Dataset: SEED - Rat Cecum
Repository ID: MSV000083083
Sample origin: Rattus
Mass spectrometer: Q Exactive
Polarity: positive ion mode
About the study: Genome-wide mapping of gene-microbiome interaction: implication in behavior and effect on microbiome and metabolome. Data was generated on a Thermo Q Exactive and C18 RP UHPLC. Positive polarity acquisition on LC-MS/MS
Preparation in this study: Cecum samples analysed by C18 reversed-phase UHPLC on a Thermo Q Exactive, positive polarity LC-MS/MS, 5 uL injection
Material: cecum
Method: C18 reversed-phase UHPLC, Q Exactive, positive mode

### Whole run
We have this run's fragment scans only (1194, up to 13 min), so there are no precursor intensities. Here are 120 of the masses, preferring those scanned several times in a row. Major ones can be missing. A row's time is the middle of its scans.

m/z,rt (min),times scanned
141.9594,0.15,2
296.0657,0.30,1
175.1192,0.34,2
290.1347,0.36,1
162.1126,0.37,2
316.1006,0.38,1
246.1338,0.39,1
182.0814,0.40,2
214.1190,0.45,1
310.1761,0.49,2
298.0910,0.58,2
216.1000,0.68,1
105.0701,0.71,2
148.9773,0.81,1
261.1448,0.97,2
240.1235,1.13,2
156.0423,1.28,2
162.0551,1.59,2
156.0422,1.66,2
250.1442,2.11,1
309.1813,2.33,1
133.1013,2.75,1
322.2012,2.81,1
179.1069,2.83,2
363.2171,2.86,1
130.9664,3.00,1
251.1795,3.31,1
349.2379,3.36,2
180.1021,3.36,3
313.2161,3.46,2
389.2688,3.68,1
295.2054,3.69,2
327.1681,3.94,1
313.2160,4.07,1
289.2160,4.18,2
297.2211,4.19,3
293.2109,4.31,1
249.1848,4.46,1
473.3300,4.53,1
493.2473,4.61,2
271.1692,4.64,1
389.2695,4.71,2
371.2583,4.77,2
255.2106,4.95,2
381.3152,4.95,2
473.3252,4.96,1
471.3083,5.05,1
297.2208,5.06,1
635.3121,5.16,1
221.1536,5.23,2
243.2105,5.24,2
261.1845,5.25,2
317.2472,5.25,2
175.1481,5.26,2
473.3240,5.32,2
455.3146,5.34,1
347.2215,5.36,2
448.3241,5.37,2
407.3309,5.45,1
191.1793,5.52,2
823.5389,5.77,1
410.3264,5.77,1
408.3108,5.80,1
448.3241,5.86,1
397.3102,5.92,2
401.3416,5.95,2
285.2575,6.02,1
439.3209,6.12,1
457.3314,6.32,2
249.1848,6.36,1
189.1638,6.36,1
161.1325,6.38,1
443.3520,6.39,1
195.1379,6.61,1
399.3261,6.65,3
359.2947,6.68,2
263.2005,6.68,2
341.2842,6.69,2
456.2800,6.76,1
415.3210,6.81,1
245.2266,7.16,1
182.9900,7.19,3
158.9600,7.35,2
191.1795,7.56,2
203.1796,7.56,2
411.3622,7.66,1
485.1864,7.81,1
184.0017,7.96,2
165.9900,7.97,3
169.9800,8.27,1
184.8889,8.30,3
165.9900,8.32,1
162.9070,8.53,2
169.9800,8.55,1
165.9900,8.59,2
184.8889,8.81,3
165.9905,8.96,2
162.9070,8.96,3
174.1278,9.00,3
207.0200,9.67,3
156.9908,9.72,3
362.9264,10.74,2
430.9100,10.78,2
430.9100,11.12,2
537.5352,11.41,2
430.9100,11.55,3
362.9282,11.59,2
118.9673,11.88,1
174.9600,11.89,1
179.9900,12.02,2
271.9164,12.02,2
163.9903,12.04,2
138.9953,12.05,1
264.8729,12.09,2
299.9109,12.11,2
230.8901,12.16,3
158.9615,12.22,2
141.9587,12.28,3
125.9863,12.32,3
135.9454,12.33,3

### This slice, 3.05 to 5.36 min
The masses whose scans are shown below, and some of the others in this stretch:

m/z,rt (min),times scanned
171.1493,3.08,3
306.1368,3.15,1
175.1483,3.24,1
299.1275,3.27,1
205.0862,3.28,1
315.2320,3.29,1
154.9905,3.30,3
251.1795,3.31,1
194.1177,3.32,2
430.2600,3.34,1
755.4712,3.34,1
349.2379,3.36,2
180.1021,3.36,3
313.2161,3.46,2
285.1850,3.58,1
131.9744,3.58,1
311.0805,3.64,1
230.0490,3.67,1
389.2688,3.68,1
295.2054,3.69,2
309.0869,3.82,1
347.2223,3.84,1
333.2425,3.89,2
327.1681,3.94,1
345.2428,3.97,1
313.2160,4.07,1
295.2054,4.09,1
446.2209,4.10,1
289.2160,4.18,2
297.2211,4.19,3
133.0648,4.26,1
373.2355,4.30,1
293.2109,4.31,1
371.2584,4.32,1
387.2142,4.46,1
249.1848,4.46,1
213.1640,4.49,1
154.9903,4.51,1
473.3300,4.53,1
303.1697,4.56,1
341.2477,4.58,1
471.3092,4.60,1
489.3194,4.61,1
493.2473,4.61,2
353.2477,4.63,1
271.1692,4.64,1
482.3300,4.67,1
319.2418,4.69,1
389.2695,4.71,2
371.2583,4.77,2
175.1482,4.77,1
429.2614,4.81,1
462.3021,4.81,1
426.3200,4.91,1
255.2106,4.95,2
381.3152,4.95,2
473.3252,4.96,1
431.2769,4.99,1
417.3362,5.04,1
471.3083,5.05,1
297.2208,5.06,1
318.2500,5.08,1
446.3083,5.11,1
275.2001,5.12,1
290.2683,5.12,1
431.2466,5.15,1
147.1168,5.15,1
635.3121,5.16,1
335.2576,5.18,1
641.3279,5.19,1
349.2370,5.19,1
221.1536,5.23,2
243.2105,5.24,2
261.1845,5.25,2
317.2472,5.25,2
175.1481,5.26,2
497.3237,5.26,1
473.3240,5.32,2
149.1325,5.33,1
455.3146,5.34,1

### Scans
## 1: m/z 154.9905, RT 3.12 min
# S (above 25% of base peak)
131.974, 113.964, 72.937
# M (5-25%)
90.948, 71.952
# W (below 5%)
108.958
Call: Reads as inorganic or metal-containing ion.

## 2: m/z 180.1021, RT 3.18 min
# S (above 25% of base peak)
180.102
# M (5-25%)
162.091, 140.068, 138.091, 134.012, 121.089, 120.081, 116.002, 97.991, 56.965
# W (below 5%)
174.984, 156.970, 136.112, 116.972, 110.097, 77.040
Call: Ion formula C10H14NO2+; adduct and structure open.

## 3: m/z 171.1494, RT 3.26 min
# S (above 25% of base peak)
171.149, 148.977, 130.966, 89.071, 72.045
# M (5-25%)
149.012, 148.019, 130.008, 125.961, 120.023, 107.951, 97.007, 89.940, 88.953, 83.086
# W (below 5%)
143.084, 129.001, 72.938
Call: Best ion formula, uncertain: C9H19N2O+. Some main peaks are unassigned, so the spectrum may be mixed.

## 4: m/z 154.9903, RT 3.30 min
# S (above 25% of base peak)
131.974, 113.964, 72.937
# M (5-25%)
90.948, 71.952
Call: Reads as inorganic or metal-containing ion.

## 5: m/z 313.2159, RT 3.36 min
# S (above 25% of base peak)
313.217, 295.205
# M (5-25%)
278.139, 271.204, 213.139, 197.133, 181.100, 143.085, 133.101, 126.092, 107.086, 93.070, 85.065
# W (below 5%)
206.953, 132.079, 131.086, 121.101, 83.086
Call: Tentatively dydrogesterone, CC(=O)C1CCC2C3C=CC4=CC(=O)CCC4(C)C3CCC12C or a related isomer (C21H28O2, [M+H]+). Class: Steroids and steroid derivatives.
Structure candidates for C21H28O2 [M+H]+, most likely first: dydrogesterone, CC(=O)C1CCC2C3C=CC4=CC(=O)CCC4(C)C3CCC12C (0.34); C#CC(O)C12CCCC=C1CCC1C3CCC(=O)C3(C)CCC12 (0.06); pregna-4,9(11)-diene-3,20-dione, CC(=O)C1CCC2C3CCC4=CC(=O)CCC4(C)C3=CCC12C (0.04); CC(=O)C1CCC2C3CC=C4CC(=O)CCC4(C)C3=CCC12C (0.04); something else (0.52)
Annotated peaks: 313.217 C21H29O2+ (precursor); 295.205 C21H27O+ (loss of H2O); 197.133 C15H17+ (loss of C6H12O2); 181.100 C14H13+ (loss of C7H16O2); 143.085 C11H11+ (loss of C10H18O2); 133.101 C10H13+ (loss of C11H16O2); 131.086 C10H11+ (loss of C11H18O2); 121.101 C9H13+ (loss of C12H16O2); 107.086 C8H11+; 93.070 C7H9+; 85.065 C5H9O+; 83.086 C6H11+

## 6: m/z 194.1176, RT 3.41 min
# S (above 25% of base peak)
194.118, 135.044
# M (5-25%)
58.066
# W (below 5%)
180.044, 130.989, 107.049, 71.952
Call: Tentatively (4-carboxyphenyl)methyl-trimethylazanium, C[N+](C)(C)Cc1ccc(C(=O)O)cc1 (C11H16NO2, [M]+).
Structure candidates for C11H16NO2 [M]+, most likely first: (4-carboxyphenyl)methyl-trimethylazanium, C[N+](C)(C)Cc1ccc(C(=O)O)cc1 (0.57); (3-carboxyphenyl)methyl-trimethylazanium, C[N+](C)(C)Cc1cccc(C(=O)O)c1 (0.06); something else (0.37)
Annotated peaks: 194.118 C11H16NO2+ (precursor); 135.044 C8H7O2+ (loss of C3H9N); 58.066 C3H8N+ (loss of C8H8O2)

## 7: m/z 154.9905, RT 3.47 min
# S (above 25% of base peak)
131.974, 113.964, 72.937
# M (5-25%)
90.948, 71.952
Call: Reads as inorganic or metal-containing ion.

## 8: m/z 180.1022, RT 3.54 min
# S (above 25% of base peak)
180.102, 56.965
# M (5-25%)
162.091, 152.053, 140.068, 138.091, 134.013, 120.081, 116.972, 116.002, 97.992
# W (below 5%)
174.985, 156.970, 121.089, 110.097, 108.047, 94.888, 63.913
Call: Ion formula C10H14NO2+; adduct and structure open.

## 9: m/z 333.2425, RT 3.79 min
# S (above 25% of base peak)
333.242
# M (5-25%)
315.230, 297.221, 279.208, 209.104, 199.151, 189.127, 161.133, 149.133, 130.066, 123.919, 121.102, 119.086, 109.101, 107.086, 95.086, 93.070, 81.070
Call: Ion formula C21H33O3+; adduct and structure open.
Structure candidates for C21H32O3 [M+H]+, most likely first: CC12CCC(O)CC1=CCC1C2CCC2(C)C1CCC21OC1CO (0.13); CC1CCC2C3CCC4CC(=O)C(=CO)C(O)C4(C)C3CCC12C (0.08); Alfaxalone, CC(=O)C1CCC2C3CCC4CC(O)CCC4(C)C3C(=O)CC12C (0.06); something else (0.73)
Annotated peaks: 333.242 C21H33O3+ (precursor); 297.221 C21H29O+ (loss of 2 H2O); 189.127 C13H17O+ (loss of C8H16O2); 161.133 C12H17+ (loss of C9H16O3); 149.133 C11H17+ (loss of C10H16O3); 121.102 C9H13+; 119.086 C9H11+; 109.101 C8H13+; 107.086 C8H11+; 95.086 C7H11+; 93.070 C7H9+; 81.070 C6H9+

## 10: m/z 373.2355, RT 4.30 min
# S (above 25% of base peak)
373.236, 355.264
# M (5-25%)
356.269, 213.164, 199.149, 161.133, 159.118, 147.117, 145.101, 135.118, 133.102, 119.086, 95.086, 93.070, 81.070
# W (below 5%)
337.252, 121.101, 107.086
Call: Best ion formula, uncertain: C21H34NaO4+.

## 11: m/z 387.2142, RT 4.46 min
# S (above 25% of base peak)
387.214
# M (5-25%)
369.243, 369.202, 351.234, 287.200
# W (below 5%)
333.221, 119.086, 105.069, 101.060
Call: Ion C21H32NaO5+, likely [M+Na]+ of C21H32O5; structure open.

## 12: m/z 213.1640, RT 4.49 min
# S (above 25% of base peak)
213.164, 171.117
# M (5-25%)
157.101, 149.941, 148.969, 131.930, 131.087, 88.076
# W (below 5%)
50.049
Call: Ion formula C16H21+; adduct and structure open. This scan alone may not settle the call.

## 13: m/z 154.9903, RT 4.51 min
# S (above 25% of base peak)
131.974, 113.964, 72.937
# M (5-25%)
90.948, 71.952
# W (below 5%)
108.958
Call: Reads as inorganic or metal-containing ion.

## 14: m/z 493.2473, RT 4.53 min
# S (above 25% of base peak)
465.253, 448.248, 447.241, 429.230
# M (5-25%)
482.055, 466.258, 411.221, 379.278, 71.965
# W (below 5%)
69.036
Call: Formula candidates: C23H41O9S+, score 0.11. Precursor loses CO to 465.253, CH2O2 + H2O to 429.230.

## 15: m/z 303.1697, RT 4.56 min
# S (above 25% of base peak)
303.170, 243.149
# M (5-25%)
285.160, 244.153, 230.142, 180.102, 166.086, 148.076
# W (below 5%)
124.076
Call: Tentatively CCC1=C(C)C(=O)NC1=Cc1[nH]c(C)c(CCC(=O)O)c1C or a related isomer (C17H22N2O3, [M+H]+). Class: Tetrapyrroles and derivatives.
Structure candidates for C17H22N2O3 [M+H]+, most likely first: CCC1=C(C)C(=O)NC1=Cc1[nH]c(C)c(CCC(=O)O)c1C (0.29); CCC1=C(CC)C(=Cc2[nH]cc(CCC(=O)O)c2C)NC1=O (0.05); CCC1=C(C)C(=O)NC1=Cc1cc(C)c(CCCC(=O)O)[nH]1 (0.04); something else (0.62)
Annotated peaks: 303.170 C17H23N2O3+ (precursor); 285.160 C17H21N2O2+ (loss of H2O); 243.149 C15H19N2O+ (loss of C2H4O2); 180.102 C10H14NO2+ (loss of C7H9NO); 166.086 C9H12NO2+ (loss of C8H11NO); 148.076 C9H10NO+ (loss of C8H13NO2); 124.076 C7H10NO+ (loss of C10H13NO2)

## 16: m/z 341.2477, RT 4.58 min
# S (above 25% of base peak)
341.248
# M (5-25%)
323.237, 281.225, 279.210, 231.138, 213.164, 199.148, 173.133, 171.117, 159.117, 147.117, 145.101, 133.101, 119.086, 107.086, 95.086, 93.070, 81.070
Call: Ion C23H33O2+, likely [M+H-2H2O]+ of C23H36O4; structure open. Class: Steroids and steroid derivatives.
Structure candidates for C23H36O4 [M+H-2H2O]+, most likely first: CC(CC(=O)O)C1CCC2C3C=CC4CC(O)CCC4(C)C3CC(O)C12C (0.08); CC(CC(=O)O)C1C=CC2C3C(O)CC4CC(O)CCC4(C)C3CCC12C (in silico) (0.03); something else (0.89)
Annotated peaks: 341.248 C23H33O2+ (precursor); 323.237 C23H31O+ (loss of H2O); 231.138 C15H19O2+ (loss of C8H14); 213.164 C16H21+ (loss of C7H12O2); 199.148 C15H19+ (loss of C8H14O2); 173.133 C13H17+ (loss of C10H16O2); 171.117 C13H15+ (loss of C10H18O2); 159.117 C12H15+ (loss of C11H18O2); 147.117 C11H15+ (loss of C12H18O2); 145.101 C11H13+ (loss of C12H20O2); 133.101 C10H13+; 119.086 C9H11+; 107.086 C8H11+; 95.086 C7H11+; 93.070 C7H9+; 81.070 C6H9+

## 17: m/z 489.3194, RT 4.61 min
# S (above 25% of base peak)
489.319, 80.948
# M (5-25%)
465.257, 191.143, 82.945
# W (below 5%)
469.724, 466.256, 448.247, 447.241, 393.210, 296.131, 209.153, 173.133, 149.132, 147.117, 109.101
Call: Best ion formula, uncertain: C29H45O6+. This scan alone may not settle the call. Some main peaks are unassigned, so the spectrum may be mixed.

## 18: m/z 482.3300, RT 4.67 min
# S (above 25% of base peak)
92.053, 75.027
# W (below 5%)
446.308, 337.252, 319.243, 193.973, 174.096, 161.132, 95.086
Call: Tentatively CSCCNC(=O)CCC(C)C1CCC2C3C(O)C(O)C4CC(O)CCC4(C)C3CCC12C or a related isomer (C27H47NO4S, [M+H]+). Class: Steroids and steroid derivatives.
Structure candidates for C27H47NO4S [M+H]+, most likely first: CSCCNC(=O)CCC(C)C1CCC2C3C(O)C(O)C4CC(O)CCC4(C)C3CCC12C (0.41); CSCCNC(=O)CCC(C)C1CCC2C3C(O)CC4CC(O)CCC4(C)C3CC(O)C12C (0.23); something else (0.36)
Annotated peaks: 446.308 C27H44NO2S+ (loss of 2 H2O); 92.053 C3H10NS+; 75.027 C3H7S+

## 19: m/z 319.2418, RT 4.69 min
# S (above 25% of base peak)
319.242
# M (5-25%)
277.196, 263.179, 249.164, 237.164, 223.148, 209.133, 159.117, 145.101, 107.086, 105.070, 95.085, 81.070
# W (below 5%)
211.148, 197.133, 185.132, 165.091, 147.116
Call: Best ion formula, uncertain: C24H31+.
Annotated peaks: 319.242 C24H31+ (precursor); 277.196 C21H25+ (loss of C3H6); 263.179 C20H23+ (loss of C4H8); 249.164 C19H21+ (loss of C5H10); 237.164 C18H21+ (loss of C6H10); 223.148 C17H19+ (loss of C7H12); 211.148 C16H19+ (loss of C8H12); 209.133 C16H17+ (loss of C8H14); 197.133 C15H17+ (loss of C9H14); 185.132 C14H17+ (loss of C10H14); 159.117 C12H15+ (loss of C12H16); 147.116 C11H15+ (loss of C13H16); 145.101 C11H13+ (loss of C13H18); 107.086 C8H11+; 105.070 C8H9+; 95.085 C7H11+; 81.070 C6H9+

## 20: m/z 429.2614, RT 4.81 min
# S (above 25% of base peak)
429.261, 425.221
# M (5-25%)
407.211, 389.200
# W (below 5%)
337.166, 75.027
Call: Best ion formula, uncertain: C24H38NaO5+. This scan alone may not settle the call.

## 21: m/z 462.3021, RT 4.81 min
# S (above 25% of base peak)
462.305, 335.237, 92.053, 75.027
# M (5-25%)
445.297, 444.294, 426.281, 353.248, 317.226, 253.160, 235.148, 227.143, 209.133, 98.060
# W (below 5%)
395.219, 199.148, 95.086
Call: Tentatively CSCCNC(=O)CCC(C)C1CCC2C3C(=O)CC4CC(O)CCC4(C)C3CC(O)C12C (C27H45NO4S, [M+H-H2O]+).
Structure candidates for C27H45NO4S [M+H-H2O]+, most likely first: CSCCNC(=O)CCC(C)C1CCC2C3C(=O)CC4CC(O)CCC4(C)C3CC(O)C12C (0.57); something else (0.43)
Annotated peaks: 462.305 C27H44NO3S+ (precursor); 444.294 C27H42NO2S+ (loss of H2O); 353.248 C24H33O2+; 335.237 C24H31O+; 317.226 C24H29+; 253.160 C18H21O+; 235.148 C18H19+; 227.143 C16H19O+; 209.133 C16H17+; 98.060 C5H8NO+; 92.053 C3H10NS+; 75.027 C3H7S+

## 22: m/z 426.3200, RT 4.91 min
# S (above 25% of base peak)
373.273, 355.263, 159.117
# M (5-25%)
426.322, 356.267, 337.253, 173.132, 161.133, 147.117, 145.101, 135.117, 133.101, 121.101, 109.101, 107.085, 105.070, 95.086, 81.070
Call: Likely Muricholic acid, CC(CCC(=O)O)C1CCC2C3C(O)C(O)C4CC(O)CCC4(C)C3CCC12C (C24H40O5, [M+NH4]+). Class: Steroids and steroid derivatives.
Structure candidates for C24H40O5 [M+NH4]+, most likely first: Muricholic acid, CC(CCC(=O)O)C1CCC2C3C(O)C(O)C4CC(O)CCC4(C)C3CCC12C (0.73); CC(CCC(=O)O)C1CCC2C3C(O)CC4CC(O)CCC4(C)C3C(O)CC12C (0.05); something else (0.22)
Annotated peaks: 426.322 C24H44NO5+ (precursor); 373.273 C24H37O3+ (loss of 2 H2O + NH3); 355.263 C24H35O2+; 337.253 C24H33O+; 173.132 C13H17+; 161.133 C12H17+; 159.117 C12H15+; 147.117 C11H15+; 145.101 C11H13+; 135.117 C10H15+; 133.101 C10H13+; 121.101 C9H13+; 109.101 C8H13+; 107.085 C8H11+; 105.070 C8H9+; 95.086 C7H11+; 81.070 C6H9+

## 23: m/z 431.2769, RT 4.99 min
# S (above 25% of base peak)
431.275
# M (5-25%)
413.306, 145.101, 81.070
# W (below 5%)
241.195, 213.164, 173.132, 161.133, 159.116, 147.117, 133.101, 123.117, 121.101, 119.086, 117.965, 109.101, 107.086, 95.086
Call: Comes out with scan 22, and together they fit one molecule, C24H40O5, as [M+NH4]+ there and [M+Na]+ here. That would make the ion C24H40NaO5+.
Structure candidates for C24H40O5 [M+Na]+, most likely first: cholic acid, CC(CCC(=O)O)C1CCC2C3C(O)CC4CC(O)CCC4(C)C3CC(O)C12C (0.22); CC(C(=O)OCCO)C1CCC2C3C(O)CC4CC(O)CCC4(C)C3CCC12C (0.05); 3alpha,11beta,12beta-Trihydroxy-5beta-cholan-24-oic Acid, CC(CCC(=O)O)C1CCC2C3CCC4CC(O)CCC4(C)C3C(O)C(O)C12C (0.04); 6a,12a-Dihydroxylithocholic acid, CC(CCC(=O)O)C1CCC2C3CC(O)C4CC(O)CCC4(C)C3CC(O)C12C (0.04); 1,3,12-Trihydroxycholan-24-oic acid, CC(CCC(=O)O)C1CCC2C3CCC4CC(O)CC(O)C4(C)C3CC(O)C12C (0.03); something else (0.62)
Annotated peaks: 431.275 C24H40NaO5+ (precursor); 241.195 C18H25+; 213.164 C16H21+; 173.132 C13H17+; 161.133 C12H17+; 159.116 C12H15+; 147.117 C11H15+; 145.101 C11H13+; 133.101 C10H13+; 123.117 C9H15+; 121.101 C9H13+; 119.086 C9H11+; 109.101 C8H13+; 107.086 C8H11+; 95.086 C7H11+; 81.070 C6H9+

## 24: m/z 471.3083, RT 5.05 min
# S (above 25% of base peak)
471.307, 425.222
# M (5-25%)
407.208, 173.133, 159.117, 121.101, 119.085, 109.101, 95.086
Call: Fragments with one fitting formula: 159.117 C12H15+, 121.101 C9H13+, 119.085 C9H11+, 109.101 C8H13+, 95.086 C7H11+.

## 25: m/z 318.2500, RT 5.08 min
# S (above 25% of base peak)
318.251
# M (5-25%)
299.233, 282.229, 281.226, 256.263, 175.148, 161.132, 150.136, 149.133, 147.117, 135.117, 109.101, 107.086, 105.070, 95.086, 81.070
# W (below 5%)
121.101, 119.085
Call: Precursor loses 2 H2O to 282.229. Fragments with one fitting formula: 149.133 C11H17+, 135.117 C10H15+, 121.101 C9H13+, 109.101 C8H13+, 107.086 C8H11+, 105.070 C8H9+, 95.086 C7H11+, 81.070 C6H9+.

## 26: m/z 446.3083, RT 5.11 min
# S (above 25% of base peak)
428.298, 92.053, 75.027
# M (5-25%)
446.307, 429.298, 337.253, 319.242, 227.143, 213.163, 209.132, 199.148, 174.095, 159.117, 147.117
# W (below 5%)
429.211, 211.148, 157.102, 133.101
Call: Tentatively CSCCNC(=O)CCC(C)C1CCC2C3C(O)CC4CC(O)CCC4(C)C3CC(O)C12C (C27H47NO4S, [M+H-2H2O]+).
Structure candidates for C27H47NO4S [M+H-2H2O]+, most likely first: CSCCNC(=O)CCC(C)C1CCC2C3C(O)CC4CC(O)CCC4(C)C3CC(O)C12C (0.67); something else (0.33)
Annotated peaks: 446.307 C27H44NO2S+ (precursor); 428.298 C27H42NOS+ (loss of H2O); 337.253 C24H33O+; 319.242 C24H31+; 227.143 C16H19O+; 211.148 C16H19+; 209.132 C16H17+; 199.148 C15H19+; 174.095 C8H16NOS+; 159.117 C12H15+; 157.102 C12H13+; 147.117 C11H15+; 133.101 C10H13+; 92.053 C3H10NS+; 75.027 C3H7S+

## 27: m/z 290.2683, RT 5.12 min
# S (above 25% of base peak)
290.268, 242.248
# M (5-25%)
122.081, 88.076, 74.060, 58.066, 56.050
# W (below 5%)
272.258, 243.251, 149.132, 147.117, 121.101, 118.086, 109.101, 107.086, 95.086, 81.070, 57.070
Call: Ion C16H36NO3+, likely [M+H]+ of C16H35NO3; structure open. Class: Organonitrogen compounds.
Structure candidates for C16H35NO3 [M+H]+, most likely first: N,N-bis(2-hydroxyethyl)dodecan-1-amine oxide, CCCCCCCCCCCC[N+]([O-])(CCO)CCO (0.49); something else (0.51)
Annotated peaks: 290.268 C16H36NO3+ (precursor); 272.258 C16H34NO2+ (loss of H2O); 242.248 C15H32NO+ (loss of CH4O2); 149.132 C11H17+; 147.117 C11H15+; 122.081 C4H12NO3+ (loss of C12H24); 121.101 C9H13+; 118.086 C5H12NO2+ (loss of C11H24O); 109.101 C8H13+; 107.086 C8H11+; 95.086 C7H11+; 88.076 C4H10NO+; 81.070 C6H9+; 74.060 C3H8NO+; 58.066 C3H8N+; 57.070 C4H9+; 56.050 C3H6N+

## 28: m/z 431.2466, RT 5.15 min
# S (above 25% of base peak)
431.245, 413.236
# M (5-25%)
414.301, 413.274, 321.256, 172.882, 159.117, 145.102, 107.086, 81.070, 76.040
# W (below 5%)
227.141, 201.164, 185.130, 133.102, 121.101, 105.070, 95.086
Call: Precursor loses H2O to 413.236. Fragments with one fitting formula: 159.117 C12H15+, 145.102 C11H13+, 133.102 C10H13+, 121.101 C9H13+, 107.086 C8H11+, 105.070 C8H9+, 95.086 C7H11+, 81.070 C6H9+, 76.040 C2H6NO2+.

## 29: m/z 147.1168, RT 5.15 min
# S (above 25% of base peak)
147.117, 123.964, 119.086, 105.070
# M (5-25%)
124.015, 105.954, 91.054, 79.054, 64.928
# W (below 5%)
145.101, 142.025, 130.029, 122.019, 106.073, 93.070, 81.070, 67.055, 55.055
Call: Best ion formula, uncertain: C11H15+.
Annotated peaks: 147.117 C11H15+ (precursor); 119.086 C9H11+ (loss of C2H4); 105.070 C8H9+ (loss of C3H6); 91.054 C7H7+ (loss of C4H8); 81.070 C6H9+ (loss of C5H6); 79.054 C6H7+ (loss of C5H8); 67.055 C5H7+ (loss of C6H8); 55.055 C4H7+ (loss of C7H8)

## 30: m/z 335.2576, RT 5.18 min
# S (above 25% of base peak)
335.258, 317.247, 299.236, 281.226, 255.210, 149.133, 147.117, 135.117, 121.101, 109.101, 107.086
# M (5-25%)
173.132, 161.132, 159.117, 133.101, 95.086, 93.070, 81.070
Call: Tentatively 11-Keto-pregnanediol, CC(O)C1CCC2C3CCC4CC(O)CCC4(C)C3C(=O)CC12C or a related isomer (C21H34O3, [M+H]+). Class: Steroids and steroid derivatives.
Structure candidates for C21H34O3 [M+H]+, most likely first: 11-Keto-pregnanediol, CC(O)C1CCC2C3CCC4CC(O)CCC4(C)C3C(=O)CC12C (0.11); something else (0.89)
Annotated peaks: 335.258 C21H35O3+ (precursor); 317.247 C21H33O2+ (loss of H2O); 299.236 C21H31O+ (loss of 2 H2O); 281.226 C21H29+ (loss of 3 H2O); 255.210 C19H27+; 173.132 C13H17+ (loss of C8H18O3); 161.132 C12H17+ (loss of C9H18O3); 159.117 C12H15+ (loss of C9H20O3); 149.133 C11H17+ (loss of C10H18O3); 147.117 C11H15+ (loss of C10H20O3); 135.117 C10H15+; 133.101 C10H13+; 121.101 C9H13+; 109.101 C8H13+; 107.086 C8H11+; 95.086 C7H11+; 93.070 C7H9+; 81.070 C6H9+

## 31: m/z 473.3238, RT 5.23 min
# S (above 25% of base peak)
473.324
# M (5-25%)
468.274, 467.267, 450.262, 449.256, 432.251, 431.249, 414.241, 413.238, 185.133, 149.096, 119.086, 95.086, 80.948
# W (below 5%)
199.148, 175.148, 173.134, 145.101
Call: Fragments with one fitting formula: 149.096 C10H13O+, 145.101 C11H13+, 119.086 C9H11+, 95.086 C7H11+.

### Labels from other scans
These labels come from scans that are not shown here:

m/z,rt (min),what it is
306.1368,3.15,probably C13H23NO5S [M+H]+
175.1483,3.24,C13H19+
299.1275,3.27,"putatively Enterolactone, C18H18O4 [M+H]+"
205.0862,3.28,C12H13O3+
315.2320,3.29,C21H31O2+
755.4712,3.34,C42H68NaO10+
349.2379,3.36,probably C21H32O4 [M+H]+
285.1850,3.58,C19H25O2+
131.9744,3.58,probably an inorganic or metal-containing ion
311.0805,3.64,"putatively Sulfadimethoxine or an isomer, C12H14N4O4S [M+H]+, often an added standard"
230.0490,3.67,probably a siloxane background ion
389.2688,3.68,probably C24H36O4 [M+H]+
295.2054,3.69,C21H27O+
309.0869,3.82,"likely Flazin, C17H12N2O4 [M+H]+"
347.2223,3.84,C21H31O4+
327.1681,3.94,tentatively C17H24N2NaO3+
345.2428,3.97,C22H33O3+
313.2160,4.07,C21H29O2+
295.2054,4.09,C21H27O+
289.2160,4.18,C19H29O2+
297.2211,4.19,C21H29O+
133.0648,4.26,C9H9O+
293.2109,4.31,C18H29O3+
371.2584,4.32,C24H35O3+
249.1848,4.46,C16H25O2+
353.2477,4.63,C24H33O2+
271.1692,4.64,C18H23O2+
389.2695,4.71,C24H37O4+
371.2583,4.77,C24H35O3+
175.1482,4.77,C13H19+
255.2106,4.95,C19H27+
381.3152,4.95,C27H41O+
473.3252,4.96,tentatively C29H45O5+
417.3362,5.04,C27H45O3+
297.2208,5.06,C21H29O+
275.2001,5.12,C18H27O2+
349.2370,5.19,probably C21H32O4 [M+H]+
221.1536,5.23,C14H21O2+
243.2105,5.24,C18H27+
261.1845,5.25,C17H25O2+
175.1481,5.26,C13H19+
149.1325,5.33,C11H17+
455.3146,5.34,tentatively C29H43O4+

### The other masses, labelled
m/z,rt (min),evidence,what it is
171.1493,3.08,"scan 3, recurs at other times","tentatively C9H19N2O+ (the spectrum may be mixed) (perhaps background, or a peak's tail)"
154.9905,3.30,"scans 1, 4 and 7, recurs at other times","probably an inorganic or metal-containing ion (perhaps background, or a peak's tail)"
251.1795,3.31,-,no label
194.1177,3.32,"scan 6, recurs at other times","tentatively (4-carboxyphenyl)methyl-trimethylazanium, C11H16NO2 [M]+, usually a lab contaminant (perhaps background, or a peak's tail)"
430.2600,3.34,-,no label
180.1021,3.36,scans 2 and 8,probably C10H14NO2+
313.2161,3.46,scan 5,"tentatively dydrogesterone or an isomer, C21H28O2 [M+H]+"
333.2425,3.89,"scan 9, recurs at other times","C21H33O3+ (perhaps background, or a peak's tail)"
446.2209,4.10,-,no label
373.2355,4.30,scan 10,tentatively C21H34NaO4+
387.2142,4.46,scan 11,probably C21H32O5 [M+Na]+
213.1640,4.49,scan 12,probably C16H21+
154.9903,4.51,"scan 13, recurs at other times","probably an inorganic or metal-containing ion (perhaps background, or a peak's tail)"
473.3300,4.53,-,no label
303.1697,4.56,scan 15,"tentatively CCC1=C(C)C(=O)NC1=Cc1[nH]c(C)c(CCC(=O)O)c1C or an isomer, C17H22N2O3 [M+H]+"
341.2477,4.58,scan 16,probably C23H36O4 [M+H-2H2O]+
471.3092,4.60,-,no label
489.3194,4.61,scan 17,tentatively C29H45O6+ (the spectrum may be mixed)
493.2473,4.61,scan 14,no label
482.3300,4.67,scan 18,"tentatively CSCCNC(=O)CCC(C)C1CCC2C3C(O)C(O)C4CC(O)CCC4(C)C3CCC12C or an isomer, C27H47NO4S [M+H]+"
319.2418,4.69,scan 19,tentatively C24H31+
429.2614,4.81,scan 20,tentatively C24H38NaO5+
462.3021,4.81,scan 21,"tentatively CSCCNC(=O)CCC(C)C1CCC2C3C(=O)CC4CC(O)CCC4(C)C3CC(O)C12C, C27H45NO4S [M+H-H2O]+"
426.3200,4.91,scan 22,"likely Muricholic acid, C24H40O5 [M+NH4]+"
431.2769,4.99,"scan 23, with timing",probably [M+Na]+ of the molecule that gives 426.3200 (likely Muricholic acid)
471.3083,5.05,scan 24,no label
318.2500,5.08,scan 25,no label
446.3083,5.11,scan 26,"tentatively CSCCNC(=O)CCC(C)C1CCC2C3C(O)CC4CC(O)CCC4(C)C3CC(O)C12C, C27H47NO4S [M+H-2H2O]+"
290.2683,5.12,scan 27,probably C16H35NO3 [M+H]+
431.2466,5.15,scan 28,no label
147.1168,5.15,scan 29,tentatively C11H15+
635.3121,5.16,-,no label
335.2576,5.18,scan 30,"tentatively 11-Keto-pregnanediol or an isomer, C21H34O3 [M+H]+"
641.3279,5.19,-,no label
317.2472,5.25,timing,probably [M+H-H2O]+ of the molecule that gives 335.2576 (tentatively 11-Keto-pregnanediol or an isomer)
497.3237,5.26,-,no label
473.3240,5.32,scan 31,no label

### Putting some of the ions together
- At 4.91 min, 2 masses probably come from one molecule, likely Muricholic acid (C24H40O5): 426.3200 [M+NH4]+ and 431.2769 [M+Na]+.
- At 5.18 min, 2 masses probably come from one molecule, tentatively 11-Keto-pregnanediol or an isomer (C21H34O3): 335.2576 [M+H]+ and 317.2472 [M+H-H2O]+.